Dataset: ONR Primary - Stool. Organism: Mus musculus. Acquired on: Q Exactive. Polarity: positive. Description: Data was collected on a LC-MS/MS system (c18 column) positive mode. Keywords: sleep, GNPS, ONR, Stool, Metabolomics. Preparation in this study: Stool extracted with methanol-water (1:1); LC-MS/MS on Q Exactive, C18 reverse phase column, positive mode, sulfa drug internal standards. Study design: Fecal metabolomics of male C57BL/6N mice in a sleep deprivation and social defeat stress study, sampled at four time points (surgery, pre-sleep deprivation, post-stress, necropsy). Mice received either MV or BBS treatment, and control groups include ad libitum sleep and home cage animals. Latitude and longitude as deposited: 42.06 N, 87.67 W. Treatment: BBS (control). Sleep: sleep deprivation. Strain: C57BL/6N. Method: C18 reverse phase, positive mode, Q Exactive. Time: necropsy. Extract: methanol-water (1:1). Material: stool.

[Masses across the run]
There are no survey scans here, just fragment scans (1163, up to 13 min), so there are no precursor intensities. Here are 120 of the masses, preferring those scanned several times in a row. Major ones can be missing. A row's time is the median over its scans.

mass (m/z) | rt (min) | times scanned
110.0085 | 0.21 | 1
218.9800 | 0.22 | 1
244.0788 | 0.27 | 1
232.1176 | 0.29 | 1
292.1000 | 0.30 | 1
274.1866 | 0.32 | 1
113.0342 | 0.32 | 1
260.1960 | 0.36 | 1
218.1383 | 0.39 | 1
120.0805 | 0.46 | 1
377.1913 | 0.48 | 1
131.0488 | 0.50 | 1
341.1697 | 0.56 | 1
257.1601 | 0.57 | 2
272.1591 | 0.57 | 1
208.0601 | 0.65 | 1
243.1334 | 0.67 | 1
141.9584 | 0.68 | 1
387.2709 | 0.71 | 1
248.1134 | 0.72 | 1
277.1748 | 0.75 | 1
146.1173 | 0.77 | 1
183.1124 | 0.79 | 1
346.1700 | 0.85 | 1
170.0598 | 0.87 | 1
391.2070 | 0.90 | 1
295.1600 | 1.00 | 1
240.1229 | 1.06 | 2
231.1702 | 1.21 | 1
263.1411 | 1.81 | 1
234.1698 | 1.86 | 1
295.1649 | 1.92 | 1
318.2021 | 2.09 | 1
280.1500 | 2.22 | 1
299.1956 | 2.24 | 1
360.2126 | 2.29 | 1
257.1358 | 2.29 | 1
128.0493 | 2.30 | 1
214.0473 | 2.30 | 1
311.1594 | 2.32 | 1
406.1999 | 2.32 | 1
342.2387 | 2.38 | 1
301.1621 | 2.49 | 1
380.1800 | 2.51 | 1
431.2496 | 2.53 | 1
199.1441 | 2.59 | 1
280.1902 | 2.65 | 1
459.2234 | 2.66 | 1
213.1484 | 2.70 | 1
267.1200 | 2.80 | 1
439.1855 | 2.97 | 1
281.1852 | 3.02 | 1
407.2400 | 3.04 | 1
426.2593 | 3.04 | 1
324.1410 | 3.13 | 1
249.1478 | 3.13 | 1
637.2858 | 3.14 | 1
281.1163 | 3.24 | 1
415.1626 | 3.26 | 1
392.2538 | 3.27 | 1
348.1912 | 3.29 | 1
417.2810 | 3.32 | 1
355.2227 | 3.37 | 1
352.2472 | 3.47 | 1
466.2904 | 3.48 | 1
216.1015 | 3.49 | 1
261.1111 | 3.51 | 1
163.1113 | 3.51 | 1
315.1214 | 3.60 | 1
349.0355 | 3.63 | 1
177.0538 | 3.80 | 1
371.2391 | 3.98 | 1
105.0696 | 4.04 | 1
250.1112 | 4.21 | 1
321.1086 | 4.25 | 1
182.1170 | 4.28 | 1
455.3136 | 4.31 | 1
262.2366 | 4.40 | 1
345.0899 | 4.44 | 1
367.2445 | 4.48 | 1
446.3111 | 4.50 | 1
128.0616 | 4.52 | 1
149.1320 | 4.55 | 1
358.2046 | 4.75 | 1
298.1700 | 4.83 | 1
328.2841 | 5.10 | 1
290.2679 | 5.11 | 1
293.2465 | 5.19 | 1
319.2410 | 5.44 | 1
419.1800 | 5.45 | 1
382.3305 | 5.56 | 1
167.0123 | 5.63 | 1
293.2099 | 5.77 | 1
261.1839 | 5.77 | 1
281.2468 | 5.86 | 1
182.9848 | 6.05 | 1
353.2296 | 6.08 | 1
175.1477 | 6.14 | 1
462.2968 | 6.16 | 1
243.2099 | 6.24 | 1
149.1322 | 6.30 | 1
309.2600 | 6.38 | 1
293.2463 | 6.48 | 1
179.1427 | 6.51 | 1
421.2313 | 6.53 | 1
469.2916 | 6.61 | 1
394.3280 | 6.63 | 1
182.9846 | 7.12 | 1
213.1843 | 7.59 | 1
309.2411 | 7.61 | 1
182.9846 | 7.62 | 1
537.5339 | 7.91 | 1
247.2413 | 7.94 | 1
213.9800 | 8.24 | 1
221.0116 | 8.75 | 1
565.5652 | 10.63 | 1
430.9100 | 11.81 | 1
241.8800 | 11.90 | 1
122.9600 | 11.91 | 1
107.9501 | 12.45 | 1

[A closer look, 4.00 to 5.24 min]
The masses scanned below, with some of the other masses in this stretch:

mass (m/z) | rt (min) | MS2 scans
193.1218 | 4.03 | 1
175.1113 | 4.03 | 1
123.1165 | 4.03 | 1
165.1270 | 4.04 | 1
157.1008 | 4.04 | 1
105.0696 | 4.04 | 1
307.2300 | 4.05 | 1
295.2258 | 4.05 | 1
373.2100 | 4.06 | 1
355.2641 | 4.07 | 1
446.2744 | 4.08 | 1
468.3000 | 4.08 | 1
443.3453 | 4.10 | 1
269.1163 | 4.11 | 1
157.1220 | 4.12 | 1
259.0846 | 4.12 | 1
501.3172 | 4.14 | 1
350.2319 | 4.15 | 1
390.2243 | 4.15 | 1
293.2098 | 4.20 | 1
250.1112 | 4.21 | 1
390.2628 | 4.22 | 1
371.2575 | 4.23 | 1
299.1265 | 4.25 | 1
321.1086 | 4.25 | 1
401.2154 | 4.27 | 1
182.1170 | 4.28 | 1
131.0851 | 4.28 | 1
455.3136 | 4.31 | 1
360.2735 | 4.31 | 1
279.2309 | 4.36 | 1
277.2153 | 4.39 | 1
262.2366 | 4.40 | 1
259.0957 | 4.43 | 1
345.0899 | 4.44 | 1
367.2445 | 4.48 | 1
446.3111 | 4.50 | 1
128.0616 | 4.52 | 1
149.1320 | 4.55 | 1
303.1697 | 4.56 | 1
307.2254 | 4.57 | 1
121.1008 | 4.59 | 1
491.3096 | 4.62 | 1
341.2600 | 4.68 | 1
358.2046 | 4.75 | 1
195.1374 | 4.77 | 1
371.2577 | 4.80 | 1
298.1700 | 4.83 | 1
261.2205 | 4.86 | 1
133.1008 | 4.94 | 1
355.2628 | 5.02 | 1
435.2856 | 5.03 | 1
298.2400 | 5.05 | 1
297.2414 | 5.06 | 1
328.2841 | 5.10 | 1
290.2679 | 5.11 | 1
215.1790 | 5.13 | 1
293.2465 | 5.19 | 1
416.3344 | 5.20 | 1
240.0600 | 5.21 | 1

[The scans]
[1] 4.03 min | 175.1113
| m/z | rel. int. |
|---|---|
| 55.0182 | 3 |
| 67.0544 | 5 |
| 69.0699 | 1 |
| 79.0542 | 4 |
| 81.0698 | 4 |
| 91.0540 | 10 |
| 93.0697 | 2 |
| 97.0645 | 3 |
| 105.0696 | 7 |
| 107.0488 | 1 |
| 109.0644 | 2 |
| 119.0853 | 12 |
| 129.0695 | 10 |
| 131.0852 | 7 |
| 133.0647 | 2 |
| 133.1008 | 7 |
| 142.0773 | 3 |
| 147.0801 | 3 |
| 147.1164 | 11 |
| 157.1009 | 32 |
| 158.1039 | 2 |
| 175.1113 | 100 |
Composition C12H15O+; not identified further.
Assigned peaks:
- 55.0182 C3H3O+ (loss of C9H12)
- 67.0544 C5H7+ (loss of C7H8O)
- 79.0542 C6H7+ (loss of C6H8O)
- 81.0698 C6H9+ (loss of C6H6O)
- 91.0540 C7H7+ (loss of C5H8O)
- 93.0697 C7H9+ (loss of C5H6O)
- 97.0645 C6H9O+ (loss of C6H6)
- 105.0696 C8H9+ (loss of C4H6O)
- 109.0644 C7H9O+ (loss of C5H6)
- 119.0853 C9H11+ (loss of C3H4O)
- 129.0695 C10H9+ (loss of C2H6O)
- 131.0852 C10H11+ (loss of C2H4O)
- 133.0647 C9H9O+ (loss of C3H6)
- 133.1008 C10H13+ (loss of C2H2O)
- 147.0801 C10H11O+ (loss of C2H4)
- 147.1164 C11H15+ (loss of CO)
- 157.1009 C12H13+ (loss of H2O)
- 175.1113 C12H15O+ precursor

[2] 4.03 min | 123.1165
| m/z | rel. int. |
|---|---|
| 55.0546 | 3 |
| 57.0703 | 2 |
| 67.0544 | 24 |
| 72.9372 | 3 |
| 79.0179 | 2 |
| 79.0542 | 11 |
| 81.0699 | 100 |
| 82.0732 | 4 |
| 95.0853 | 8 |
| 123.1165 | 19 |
Composition C9H15+; not identified further.
Assigned peaks:
- 67.0544 C5H7+ (loss of C4H8)
- 79.0542 C6H7+ (loss of C3H8)
- 81.0699 C6H9+ (loss of C3H6)
- 95.0853 C7H11+ (loss of C2H4)
- 123.1165 C9H15+ precursor

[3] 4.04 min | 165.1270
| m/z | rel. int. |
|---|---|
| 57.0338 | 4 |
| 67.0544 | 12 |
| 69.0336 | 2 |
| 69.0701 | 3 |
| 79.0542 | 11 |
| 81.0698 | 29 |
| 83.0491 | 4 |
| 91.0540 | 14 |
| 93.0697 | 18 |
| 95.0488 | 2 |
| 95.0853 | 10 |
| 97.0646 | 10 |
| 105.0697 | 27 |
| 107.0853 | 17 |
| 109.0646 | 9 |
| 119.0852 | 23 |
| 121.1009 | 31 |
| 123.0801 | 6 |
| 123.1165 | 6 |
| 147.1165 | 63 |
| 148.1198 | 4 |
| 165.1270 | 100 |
Composition C11H17O+; not identified further.
Assigned peaks:
- 57.0338 C3H5O+ (loss of C8H12)
- 67.0544 C5H7+ (loss of C6H10O)
- 69.0701 C5H9+ (loss of C6H8O)
- 79.0542 C6H7+ (loss of C5H10O)
- 81.0698 C6H9+ (loss of C5H8O)
- 83.0491 C5H7O+ (loss of C6H10)
- 91.0540 C7H7+ (loss of C4H10O)
- 93.0697 C7H9+ (loss of C4H8O)
- 95.0853 C7H11+ (loss of C4H6O)
- 97.0646 C6H9O+ (loss of C5H8)
- 105.0697 C8H9+ (loss of C3H8O)
- 107.0853 C8H11+ (loss of C3H6O)
- 109.0646 C7H9O+ (loss of C4H8)
- 119.0852 C9H11+ (loss of C2H6O)
- 121.1009 C9H13+ (loss of C2H4O)
- 123.0801 C8H11O+ (loss of C3H6)
- 123.1165 C9H15+ (loss of C2H2O)
- 147.1165 C11H15+ (loss of H2O)
- 165.1270 C11H17O+ precursor

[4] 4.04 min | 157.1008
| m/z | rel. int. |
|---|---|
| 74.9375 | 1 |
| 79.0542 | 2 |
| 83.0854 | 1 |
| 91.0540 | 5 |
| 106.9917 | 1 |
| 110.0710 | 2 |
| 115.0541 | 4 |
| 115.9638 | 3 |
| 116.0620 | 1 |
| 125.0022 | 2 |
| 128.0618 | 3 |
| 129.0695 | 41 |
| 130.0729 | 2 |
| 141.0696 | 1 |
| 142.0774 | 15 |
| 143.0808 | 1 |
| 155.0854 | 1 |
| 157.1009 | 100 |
Composition C12H13+; not identified further.
Assigned peaks:
- 79.0542 C6H7+ (loss of C6H6)
- 91.0540 C7H7+ (loss of C5H6)
- 115.0541 C9H7+ (loss of C3H6)
- 129.0695 C10H9+ (loss of C2H4)
- 142.0774 C11H10+•
- 157.1009 C12H13+ precursor

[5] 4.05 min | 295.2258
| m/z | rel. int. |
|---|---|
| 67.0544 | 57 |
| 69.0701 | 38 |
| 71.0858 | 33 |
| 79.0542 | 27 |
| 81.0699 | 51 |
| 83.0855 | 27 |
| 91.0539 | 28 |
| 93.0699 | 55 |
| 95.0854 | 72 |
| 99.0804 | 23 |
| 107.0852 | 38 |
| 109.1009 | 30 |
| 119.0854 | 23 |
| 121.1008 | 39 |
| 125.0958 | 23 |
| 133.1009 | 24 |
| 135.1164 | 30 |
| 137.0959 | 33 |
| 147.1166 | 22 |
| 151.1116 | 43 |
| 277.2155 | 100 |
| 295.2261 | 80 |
Composition C18H31O3+; not identified further.
Assigned peaks:
- 67.0544 C5H7+
- 69.0701 C5H9+
- 71.0858 C5H11+
- 79.0542 C6H7+
- 81.0699 C6H9+
- 83.0855 C6H11+
- 91.0539 C7H7+
- 93.0699 C7H9+
- 95.0854 C7H11+
- 99.0804 C6H11O+ (loss of C12H20O2)
- 107.0852 C8H11+ (loss of C10H20O3)
- 109.1009 C8H13+ (loss of C10H18O3)
- 119.0854 C9H11+ (loss of C9H20O3)
- 121.1008 C9H13+ (loss of C9H18O3)
- 125.0958 C8H13O+ (loss of C10H18O2)
- 133.1009 C10H13+ (loss of C8H18O3)
- 135.1164 C10H15+ (loss of C8H16O3)
- 137.0959 C9H13O+ (loss of C9H18O2)
- 147.1166 C11H15+ (loss of C7H16O3)
- 151.1116 C10H15O+ (loss of C8H16O2)
- 277.2155 C18H29O2+ (loss of H2O)
- 295.2261 C18H31O3+ precursor

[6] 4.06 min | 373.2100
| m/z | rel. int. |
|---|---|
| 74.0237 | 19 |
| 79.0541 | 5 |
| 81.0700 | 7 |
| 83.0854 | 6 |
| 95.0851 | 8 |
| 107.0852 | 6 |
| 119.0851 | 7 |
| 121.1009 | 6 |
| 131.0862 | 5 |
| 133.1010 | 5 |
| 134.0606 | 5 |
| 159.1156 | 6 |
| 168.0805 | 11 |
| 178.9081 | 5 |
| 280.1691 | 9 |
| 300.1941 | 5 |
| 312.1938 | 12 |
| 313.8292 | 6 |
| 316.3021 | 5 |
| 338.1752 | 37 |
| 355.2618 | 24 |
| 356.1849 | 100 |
Neutral losses: NH3 to 356.1849. Ranked ion formulas (unconfirmed): C21H29N2O4+ 0.60. If C21H29N2O4+: fragments: 356.1849 C21H26NO4+, 338.1752 C21H24NO3+, 300.1941 C19H26NO2+, 280.1691 C19H22NO+, 168.0805 C12H10N+, 159.1156 C12H15+, 134.0606 C8H8NO+, 133.1010 C10H13+, 131.0862 C10H11+, 121.1009 C9H13+, 119.0851 C9H11+, 107.0852 C8H11+, 95.0851 C7H11+, 83.0854 C6H11+, 81.0700 C6H9+, 79.0541 C6H7+, 74.0237 C2H4NO2+. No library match.

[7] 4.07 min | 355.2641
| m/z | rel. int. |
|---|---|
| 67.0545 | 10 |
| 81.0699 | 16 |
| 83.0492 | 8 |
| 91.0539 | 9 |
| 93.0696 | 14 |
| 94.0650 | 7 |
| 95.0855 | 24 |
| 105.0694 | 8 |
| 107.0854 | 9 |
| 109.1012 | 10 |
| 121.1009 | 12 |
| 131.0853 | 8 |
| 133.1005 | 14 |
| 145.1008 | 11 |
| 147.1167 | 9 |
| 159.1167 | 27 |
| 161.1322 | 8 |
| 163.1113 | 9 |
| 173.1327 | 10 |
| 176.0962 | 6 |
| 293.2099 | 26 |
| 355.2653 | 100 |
Small ions: 173.1327 C13H17+, 163.1113 C11H15O+, 161.1322 C12H17+, 159.1167 C12H15+, 147.1167 C11H15+, 145.1008 C11H13+, 133.1005 C10H13+, 131.0853 C10H11+, 121.1009 C9H13+, 109.1012 C8H13+, 107.0854 C8H11+, 105.0694 C8H9+, 95.0855 C7H11+, 94.0650 C6H8N+, 93.0696 C7H9+, 91.0539 C7H7+, 83.0492 C5H7O+, 81.0699 C6H9+, 67.0545 C5H7+. Often a marker: 91.0539 (benzyl or tropylium); isomers are possible. No formula scored well. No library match.

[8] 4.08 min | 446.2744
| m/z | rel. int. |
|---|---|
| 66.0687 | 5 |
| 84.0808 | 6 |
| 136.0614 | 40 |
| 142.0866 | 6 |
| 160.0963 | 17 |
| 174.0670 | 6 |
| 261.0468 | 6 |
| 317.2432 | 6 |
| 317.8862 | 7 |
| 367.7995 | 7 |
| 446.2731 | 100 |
Ion formula probably C23H36N5O4+. Another ion of the same compound would help confirm this.
Assigned peaks:
- 84.0808 C5H10N+
- 136.0614 C5H6N5+
- 142.0866 C7H12NO2+
- 160.0963 C7H14NO3+
- 174.0670 C11H10O2+•
- 446.2731 C23H36N5O4+ precursor

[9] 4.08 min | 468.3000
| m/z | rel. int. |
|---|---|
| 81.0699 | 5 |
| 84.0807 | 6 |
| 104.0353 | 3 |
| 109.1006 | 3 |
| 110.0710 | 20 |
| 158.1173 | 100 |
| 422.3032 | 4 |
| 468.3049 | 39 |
Small ions: 158.1173 C8H16NO2+, 110.0710 C5H8N3+, 84.0807 C5H10N+. Often a marker: 110.0710 (histidine immonium); isomers are possible. No formula scored well. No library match.

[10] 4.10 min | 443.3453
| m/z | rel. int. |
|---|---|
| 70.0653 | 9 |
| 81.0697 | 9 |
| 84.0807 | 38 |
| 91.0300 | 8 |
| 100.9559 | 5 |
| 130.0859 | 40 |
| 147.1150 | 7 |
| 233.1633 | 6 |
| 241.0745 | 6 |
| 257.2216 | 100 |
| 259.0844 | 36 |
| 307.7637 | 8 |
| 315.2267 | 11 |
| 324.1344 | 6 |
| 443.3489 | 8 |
Small ions: 130.0859 C6H12NO2+, 84.0807 C5H10N+, 81.0697 C6H9+, 70.0653 C4H8N+. Often a marker: 84.0807 (lysine or pipecolate immonium); isomers are possible. Ranked ion formulas (unconfirmed): C24H47N2O5+ 0.23. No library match.

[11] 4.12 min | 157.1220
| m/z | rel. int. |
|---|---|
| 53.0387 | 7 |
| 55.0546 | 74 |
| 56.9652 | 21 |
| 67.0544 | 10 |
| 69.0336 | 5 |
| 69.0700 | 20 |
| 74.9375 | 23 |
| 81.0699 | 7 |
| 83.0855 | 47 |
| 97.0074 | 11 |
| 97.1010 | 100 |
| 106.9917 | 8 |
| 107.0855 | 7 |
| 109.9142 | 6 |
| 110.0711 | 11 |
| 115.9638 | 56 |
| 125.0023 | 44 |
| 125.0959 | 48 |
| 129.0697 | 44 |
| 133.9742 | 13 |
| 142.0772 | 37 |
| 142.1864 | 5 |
Ion formula probably C9H17O2+.
Assigned peaks:
- 53.0387 C4H5+ (loss of C5H12O2)
- 55.0546 C4H7+ (loss of C5H10O2)
- 67.0544 C5H7+ (loss of C4H10O2)
- 69.0336 C4H5O+ (loss of C5H12O)
- 69.0700 C5H9+ (loss of C4H8O2)
- 81.0699 C6H9+ (loss of C3H8O2)
- 83.0855 C6H11+ (loss of C3H6O2)
- 97.1010 C7H13+ (loss of C2H4O2)
- 107.0855 C8H11+
- 125.0959 C8H13O+ (loss of CH4O)

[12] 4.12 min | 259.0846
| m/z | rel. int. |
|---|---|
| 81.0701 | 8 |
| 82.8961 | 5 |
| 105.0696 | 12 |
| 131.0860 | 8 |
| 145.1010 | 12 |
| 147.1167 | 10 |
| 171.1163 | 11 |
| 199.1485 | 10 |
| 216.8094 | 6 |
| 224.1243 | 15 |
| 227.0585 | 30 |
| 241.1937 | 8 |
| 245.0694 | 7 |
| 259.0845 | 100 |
Neutral losses: CH4O to 227.0585. Small ions: 105.0696 C8H9+, 81.0701 C6H9+. No formula scored well. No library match.

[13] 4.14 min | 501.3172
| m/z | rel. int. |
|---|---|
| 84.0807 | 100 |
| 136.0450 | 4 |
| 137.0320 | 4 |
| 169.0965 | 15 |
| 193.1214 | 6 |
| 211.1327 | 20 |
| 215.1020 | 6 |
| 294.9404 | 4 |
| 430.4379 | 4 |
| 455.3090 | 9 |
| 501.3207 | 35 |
Small ions: 169.0965 C8H13N2O2+, 84.0807 C5H10N+. Often a marker: 84.0807 (lysine or pipecolate immonium); isomers are possible. Ranked ion formulas (unconfirmed): C25H45N2O8+ 0.26. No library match.

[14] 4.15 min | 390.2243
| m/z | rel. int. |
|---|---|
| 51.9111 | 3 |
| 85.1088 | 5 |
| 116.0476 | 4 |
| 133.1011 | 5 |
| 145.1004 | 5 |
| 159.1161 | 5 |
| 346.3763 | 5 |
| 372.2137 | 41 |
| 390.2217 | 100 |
Neutral losses: H2O to 372.2137. Small ions: 159.1161 C12H15+, 145.1004 C11H13+, 133.1011 C10H13+. Ranked ion formulas (unconfirmed): C20H33NNaO5+ 0.26. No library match.

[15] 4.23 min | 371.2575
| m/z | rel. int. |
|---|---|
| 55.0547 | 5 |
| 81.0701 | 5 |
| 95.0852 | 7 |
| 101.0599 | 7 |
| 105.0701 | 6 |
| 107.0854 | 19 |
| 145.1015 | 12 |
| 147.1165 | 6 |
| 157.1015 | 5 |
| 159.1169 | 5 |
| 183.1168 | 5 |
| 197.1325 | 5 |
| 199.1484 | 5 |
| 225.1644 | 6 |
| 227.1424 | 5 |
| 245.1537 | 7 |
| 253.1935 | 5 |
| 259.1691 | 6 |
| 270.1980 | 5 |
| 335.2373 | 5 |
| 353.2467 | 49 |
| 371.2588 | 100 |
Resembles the [M+H-2H2O]+ spectrum of cholic acid (CC(CCC(=O)O)C1CCC2C3C(O)CC4CC(O)CCC4(C)C3CC(O)C12C, m/z 373.2737); the precursor differs by -H2. (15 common, 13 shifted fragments) That gives C24H35O3+. The link is tentative.
Assigned peaks:
- 81.0701 C6H9+
- 95.0852 C7H11+
- 101.0599 C5H9O2+
- 105.0701 C8H9+
- 107.0854 C8H11+
- 145.1015 C11H13+
- 147.1165 C11H15+
- 157.1015 C12H13+
- 159.1169 C12H15+
- 183.1168 C14H15+ (loss of C10H20O3)
- 197.1325 C15H17+ (loss of C9H18O3)
- 199.1484 C15H19+ (loss of C9H16O3)
- 227.1424 C16H19O+ (loss of C8H16O2)
- 245.1537 C16H21O2+ (loss of C8H14O)
- 253.1935 C19H25+ (loss of C5H10O3)
- 259.1691 C17H23O2+ (loss of C7H12O)
- 335.2373 C24H31O+ (loss of 2 H2O)
- 353.2467 C24H33O2+ (loss of H2O)
- 371.2588 C24H35O3+ precursor

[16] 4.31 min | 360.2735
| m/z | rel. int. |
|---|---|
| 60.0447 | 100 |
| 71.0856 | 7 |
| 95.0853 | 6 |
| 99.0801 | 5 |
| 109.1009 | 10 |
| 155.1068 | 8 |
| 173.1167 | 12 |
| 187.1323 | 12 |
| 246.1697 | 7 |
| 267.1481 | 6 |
Composition C19H38NO5+; not identified further.
Assigned peaks:
- 60.0447 C2H6NO+
- 71.0856 C5H11+
- 95.0853 C7H11+
- 99.0801 C6H11O+
- 109.1009 C8H13+
- 155.1068 C9H15O2+
- 173.1167 C9H17O3+ (loss of C10H21NO2)
- 187.1323 C10H19O3+ (loss of C9H19NO2)
- 246.1697 C12H24NO4+ (loss of C7H14O)

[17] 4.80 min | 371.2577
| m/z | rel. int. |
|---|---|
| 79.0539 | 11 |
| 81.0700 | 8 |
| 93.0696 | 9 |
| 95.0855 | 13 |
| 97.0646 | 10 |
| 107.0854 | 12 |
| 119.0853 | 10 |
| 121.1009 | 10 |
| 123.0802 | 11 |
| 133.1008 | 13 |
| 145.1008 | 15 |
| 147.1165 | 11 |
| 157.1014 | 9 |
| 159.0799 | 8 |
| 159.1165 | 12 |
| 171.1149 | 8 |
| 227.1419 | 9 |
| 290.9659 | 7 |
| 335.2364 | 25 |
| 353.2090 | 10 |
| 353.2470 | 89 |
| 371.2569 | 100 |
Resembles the [M+H-H2O]+ spectrum of ChenoDeoxyCholic acid (CC(CCC(=O)O)C1CCC2C3C(O)CC4CC(O)CCC4(C)C3CCC12C, m/z 375.2894); the precursor differs by -H4. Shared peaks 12, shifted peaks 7. That gives C24H35O3+. Treat the relationship as a lead only.
Assigned peaks:
- 79.0539 C6H7+
- 81.0700 C6H9+
- 93.0696 C7H9+
- 95.0855 C7H11+
- 107.0854 C8H11+
- 119.0853 C9H11+
- 121.1009 C9H13+
- 133.1008 C10H13+
- 145.1008 C11H13+
- 147.1165 C11H15+
- 157.1014 C12H13+
- 159.0799 C11H11O+
- 159.1165 C12H15+
- 335.2364 C24H31O+ (loss of 2 H2O)
- 353.2470 C24H33O2+ (loss of H2O)
- 371.2569 C24H35O3+ precursor

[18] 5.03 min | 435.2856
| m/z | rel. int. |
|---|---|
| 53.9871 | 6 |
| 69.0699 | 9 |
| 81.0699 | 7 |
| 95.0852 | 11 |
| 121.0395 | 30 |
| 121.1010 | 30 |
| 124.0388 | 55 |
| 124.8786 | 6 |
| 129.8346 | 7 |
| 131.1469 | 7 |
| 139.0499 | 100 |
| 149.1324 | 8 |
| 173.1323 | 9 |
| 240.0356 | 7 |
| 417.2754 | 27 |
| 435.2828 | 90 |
Ion formula probably C24H39N2O5+.
Assigned peaks:
- 69.0699 C5H9+
- 81.0699 C6H9+
- 95.0852 C7H11+
- 121.0395 C6H5N2O+
- 121.1010 C9H13+
- 124.0388 C6H6NO2+
- 139.0499 C6H7N2O2+
- 149.1324 C11H17+
- 173.1323 C13H17+
- 417.2754 C24H37N2O4+ (loss of H2O)
- 435.2828 C24H39N2O5+ precursor

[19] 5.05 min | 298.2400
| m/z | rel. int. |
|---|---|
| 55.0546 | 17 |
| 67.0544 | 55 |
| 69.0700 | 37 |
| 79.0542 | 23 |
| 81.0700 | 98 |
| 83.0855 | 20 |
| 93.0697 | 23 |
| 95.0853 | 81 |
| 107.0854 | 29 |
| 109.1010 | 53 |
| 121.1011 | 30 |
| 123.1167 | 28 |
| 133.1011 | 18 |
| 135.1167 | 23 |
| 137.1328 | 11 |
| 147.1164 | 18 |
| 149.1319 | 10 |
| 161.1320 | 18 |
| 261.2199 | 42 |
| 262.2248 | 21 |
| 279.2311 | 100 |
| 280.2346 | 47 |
Small ions: 95.0853 C7H11+, 93.0697 C7H9+, 83.0855 C6H11+, 81.0700 C6H9+, 79.0542 C6H7+, 69.0700 C5H9+, 67.0544 C5H7+, 55.0546 C4H7+. No formula scored well. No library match.

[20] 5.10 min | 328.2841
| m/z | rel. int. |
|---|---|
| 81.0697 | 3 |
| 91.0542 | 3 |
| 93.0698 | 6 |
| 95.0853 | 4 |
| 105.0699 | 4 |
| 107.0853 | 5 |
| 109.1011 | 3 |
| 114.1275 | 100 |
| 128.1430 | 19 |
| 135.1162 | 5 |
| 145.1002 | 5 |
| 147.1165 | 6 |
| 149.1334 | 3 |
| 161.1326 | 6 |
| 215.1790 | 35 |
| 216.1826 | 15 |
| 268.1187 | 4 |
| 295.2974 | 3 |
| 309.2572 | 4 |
Ion formula probably C19H38NO3+.
Assigned peaks:
- 93.0698 C7H9+
- 95.0853 C7H11+
- 105.0699 C8H9+
- 107.0853 C8H11+
- 114.1275 C7H16N+
- 128.1430 C8H18N+
- 135.1162 C10H15+
- 145.1002 C11H13+
- 147.1165 C11H15+
- 161.1326 C12H17+
- 215.1790 C16H23+

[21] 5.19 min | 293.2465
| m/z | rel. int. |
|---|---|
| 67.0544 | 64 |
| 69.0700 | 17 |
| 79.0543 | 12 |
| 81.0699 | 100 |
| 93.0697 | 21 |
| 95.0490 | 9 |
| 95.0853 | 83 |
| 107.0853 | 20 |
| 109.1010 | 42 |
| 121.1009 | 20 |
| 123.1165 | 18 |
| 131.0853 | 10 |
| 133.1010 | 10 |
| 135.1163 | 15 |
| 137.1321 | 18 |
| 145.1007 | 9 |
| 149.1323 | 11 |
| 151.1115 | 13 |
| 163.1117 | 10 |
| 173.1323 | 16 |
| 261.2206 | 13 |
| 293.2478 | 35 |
A weak lead: FA 18:3 methyl ester, C19H32O2, [M+H]+.
Assigned peaks:
- 67.0544 C5H7+
- 69.0700 C5H9+
- 79.0543 C6H7+
- 81.0699 C6H9+
- 93.0697 C7H9+
- 95.0490 C6H7O+ (loss of C13H26O)
- 95.0853 C7H11+ (loss of C12H22O2)
- 107.0853 C8H11+ (loss of C11H22O2)
- 109.1010 C8H13+ (loss of C11H20O2)
- 121.1009 C9H13+ (loss of C10H20O2)
- 123.1165 C9H15+ (loss of C10H18O2)
- 131.0853 C10H11+
- 133.1010 C10H13+ (loss of C9H20O2)
- 135.1163 C10H15+ (loss of C9H18O2)
- 137.1321 C10H17+ (loss of C9H16O2)
- 145.1007 C11H13+
- 149.1323 C11H17+ (loss of C8H16O2)
- 151.1115 C10H15O+ (loss of C9H18O)
- 163.1117 C11H15O+ (loss of C8H18O)
- 261.2206 C18H29O+ (loss of CH4O)
- 293.2478 C19H33O2+ precursor

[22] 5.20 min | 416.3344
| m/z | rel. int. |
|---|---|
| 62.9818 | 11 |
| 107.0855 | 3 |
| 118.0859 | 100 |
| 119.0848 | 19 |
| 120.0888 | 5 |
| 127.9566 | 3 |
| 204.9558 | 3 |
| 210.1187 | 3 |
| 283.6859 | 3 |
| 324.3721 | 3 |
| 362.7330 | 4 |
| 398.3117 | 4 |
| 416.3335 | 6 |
Ion formula probably C23H46NO5+. This scan alone may not settle the call.
Assigned peaks:
- 118.0859 C5H12NO2+
- 119.0848 C9H11+
- 416.3335 C23H46NO5+ precursor

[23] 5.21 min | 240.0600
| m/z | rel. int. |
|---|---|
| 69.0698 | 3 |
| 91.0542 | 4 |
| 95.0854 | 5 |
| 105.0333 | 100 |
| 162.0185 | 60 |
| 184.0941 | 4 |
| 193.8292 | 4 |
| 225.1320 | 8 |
Ranked ion formulas (unconfirmed): C9H10N3O5+ 0.14. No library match.

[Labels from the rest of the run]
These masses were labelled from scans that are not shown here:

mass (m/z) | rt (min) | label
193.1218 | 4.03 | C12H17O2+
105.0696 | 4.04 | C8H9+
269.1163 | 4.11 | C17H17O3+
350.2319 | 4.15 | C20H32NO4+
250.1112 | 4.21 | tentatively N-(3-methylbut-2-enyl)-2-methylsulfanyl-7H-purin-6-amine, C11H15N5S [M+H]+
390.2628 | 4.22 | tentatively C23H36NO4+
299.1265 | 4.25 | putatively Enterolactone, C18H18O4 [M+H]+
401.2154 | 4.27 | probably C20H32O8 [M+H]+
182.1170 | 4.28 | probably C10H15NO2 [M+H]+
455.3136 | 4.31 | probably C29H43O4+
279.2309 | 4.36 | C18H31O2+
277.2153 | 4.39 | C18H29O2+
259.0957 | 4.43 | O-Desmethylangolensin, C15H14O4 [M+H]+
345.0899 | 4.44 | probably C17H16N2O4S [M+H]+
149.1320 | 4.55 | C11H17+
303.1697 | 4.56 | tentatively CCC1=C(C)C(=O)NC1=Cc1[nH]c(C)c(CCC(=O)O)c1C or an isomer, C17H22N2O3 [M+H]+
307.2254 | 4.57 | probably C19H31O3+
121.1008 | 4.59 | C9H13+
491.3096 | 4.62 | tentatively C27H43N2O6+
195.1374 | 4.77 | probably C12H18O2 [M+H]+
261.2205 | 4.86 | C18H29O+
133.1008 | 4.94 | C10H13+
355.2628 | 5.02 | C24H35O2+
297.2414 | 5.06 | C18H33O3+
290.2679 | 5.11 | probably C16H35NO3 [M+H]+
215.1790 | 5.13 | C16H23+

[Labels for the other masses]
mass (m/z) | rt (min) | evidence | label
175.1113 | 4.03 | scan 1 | C12H15O+
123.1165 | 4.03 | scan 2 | C9H15+
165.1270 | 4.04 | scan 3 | C11H17O+
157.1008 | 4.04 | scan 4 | C12H13+
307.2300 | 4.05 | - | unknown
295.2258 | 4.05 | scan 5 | C18H31O3+
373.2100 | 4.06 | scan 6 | unknown
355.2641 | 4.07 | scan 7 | unknown
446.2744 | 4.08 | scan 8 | tentatively C23H36N5O4+
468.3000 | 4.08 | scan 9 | unknown
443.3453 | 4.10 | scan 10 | unknown
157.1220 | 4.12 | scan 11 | tentatively C9H17O2+
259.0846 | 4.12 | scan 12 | unknown
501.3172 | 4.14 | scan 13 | unknown
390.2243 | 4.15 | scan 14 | unknown
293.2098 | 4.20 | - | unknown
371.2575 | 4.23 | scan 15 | C24H35O3+
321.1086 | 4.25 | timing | probably [M+Na]+ of the molecule that gives 299.1265 (putatively Enterolactone)
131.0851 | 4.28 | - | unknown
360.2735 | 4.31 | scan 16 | C19H38NO5+
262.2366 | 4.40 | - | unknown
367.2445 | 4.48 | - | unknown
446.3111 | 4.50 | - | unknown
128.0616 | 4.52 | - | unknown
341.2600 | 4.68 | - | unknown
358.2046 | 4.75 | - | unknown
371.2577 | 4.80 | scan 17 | C24H35O3+
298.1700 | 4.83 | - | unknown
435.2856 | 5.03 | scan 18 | tentatively C24H39N2O5+
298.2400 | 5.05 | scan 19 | unknown
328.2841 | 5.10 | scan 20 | tentatively C19H38NO3+
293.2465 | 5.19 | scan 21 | tentatively FA 18:3 methyl ester, C19H32O2 [M+H]+
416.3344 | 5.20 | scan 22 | tentatively C23H46NO5+
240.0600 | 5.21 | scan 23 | unknown

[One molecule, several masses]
- At 4.25 min, 2 masses probably come from one molecule, putatively Enterolactone (C18H18O4): 299.1265 [M+H]+ and 321.1086 [M+Na]+.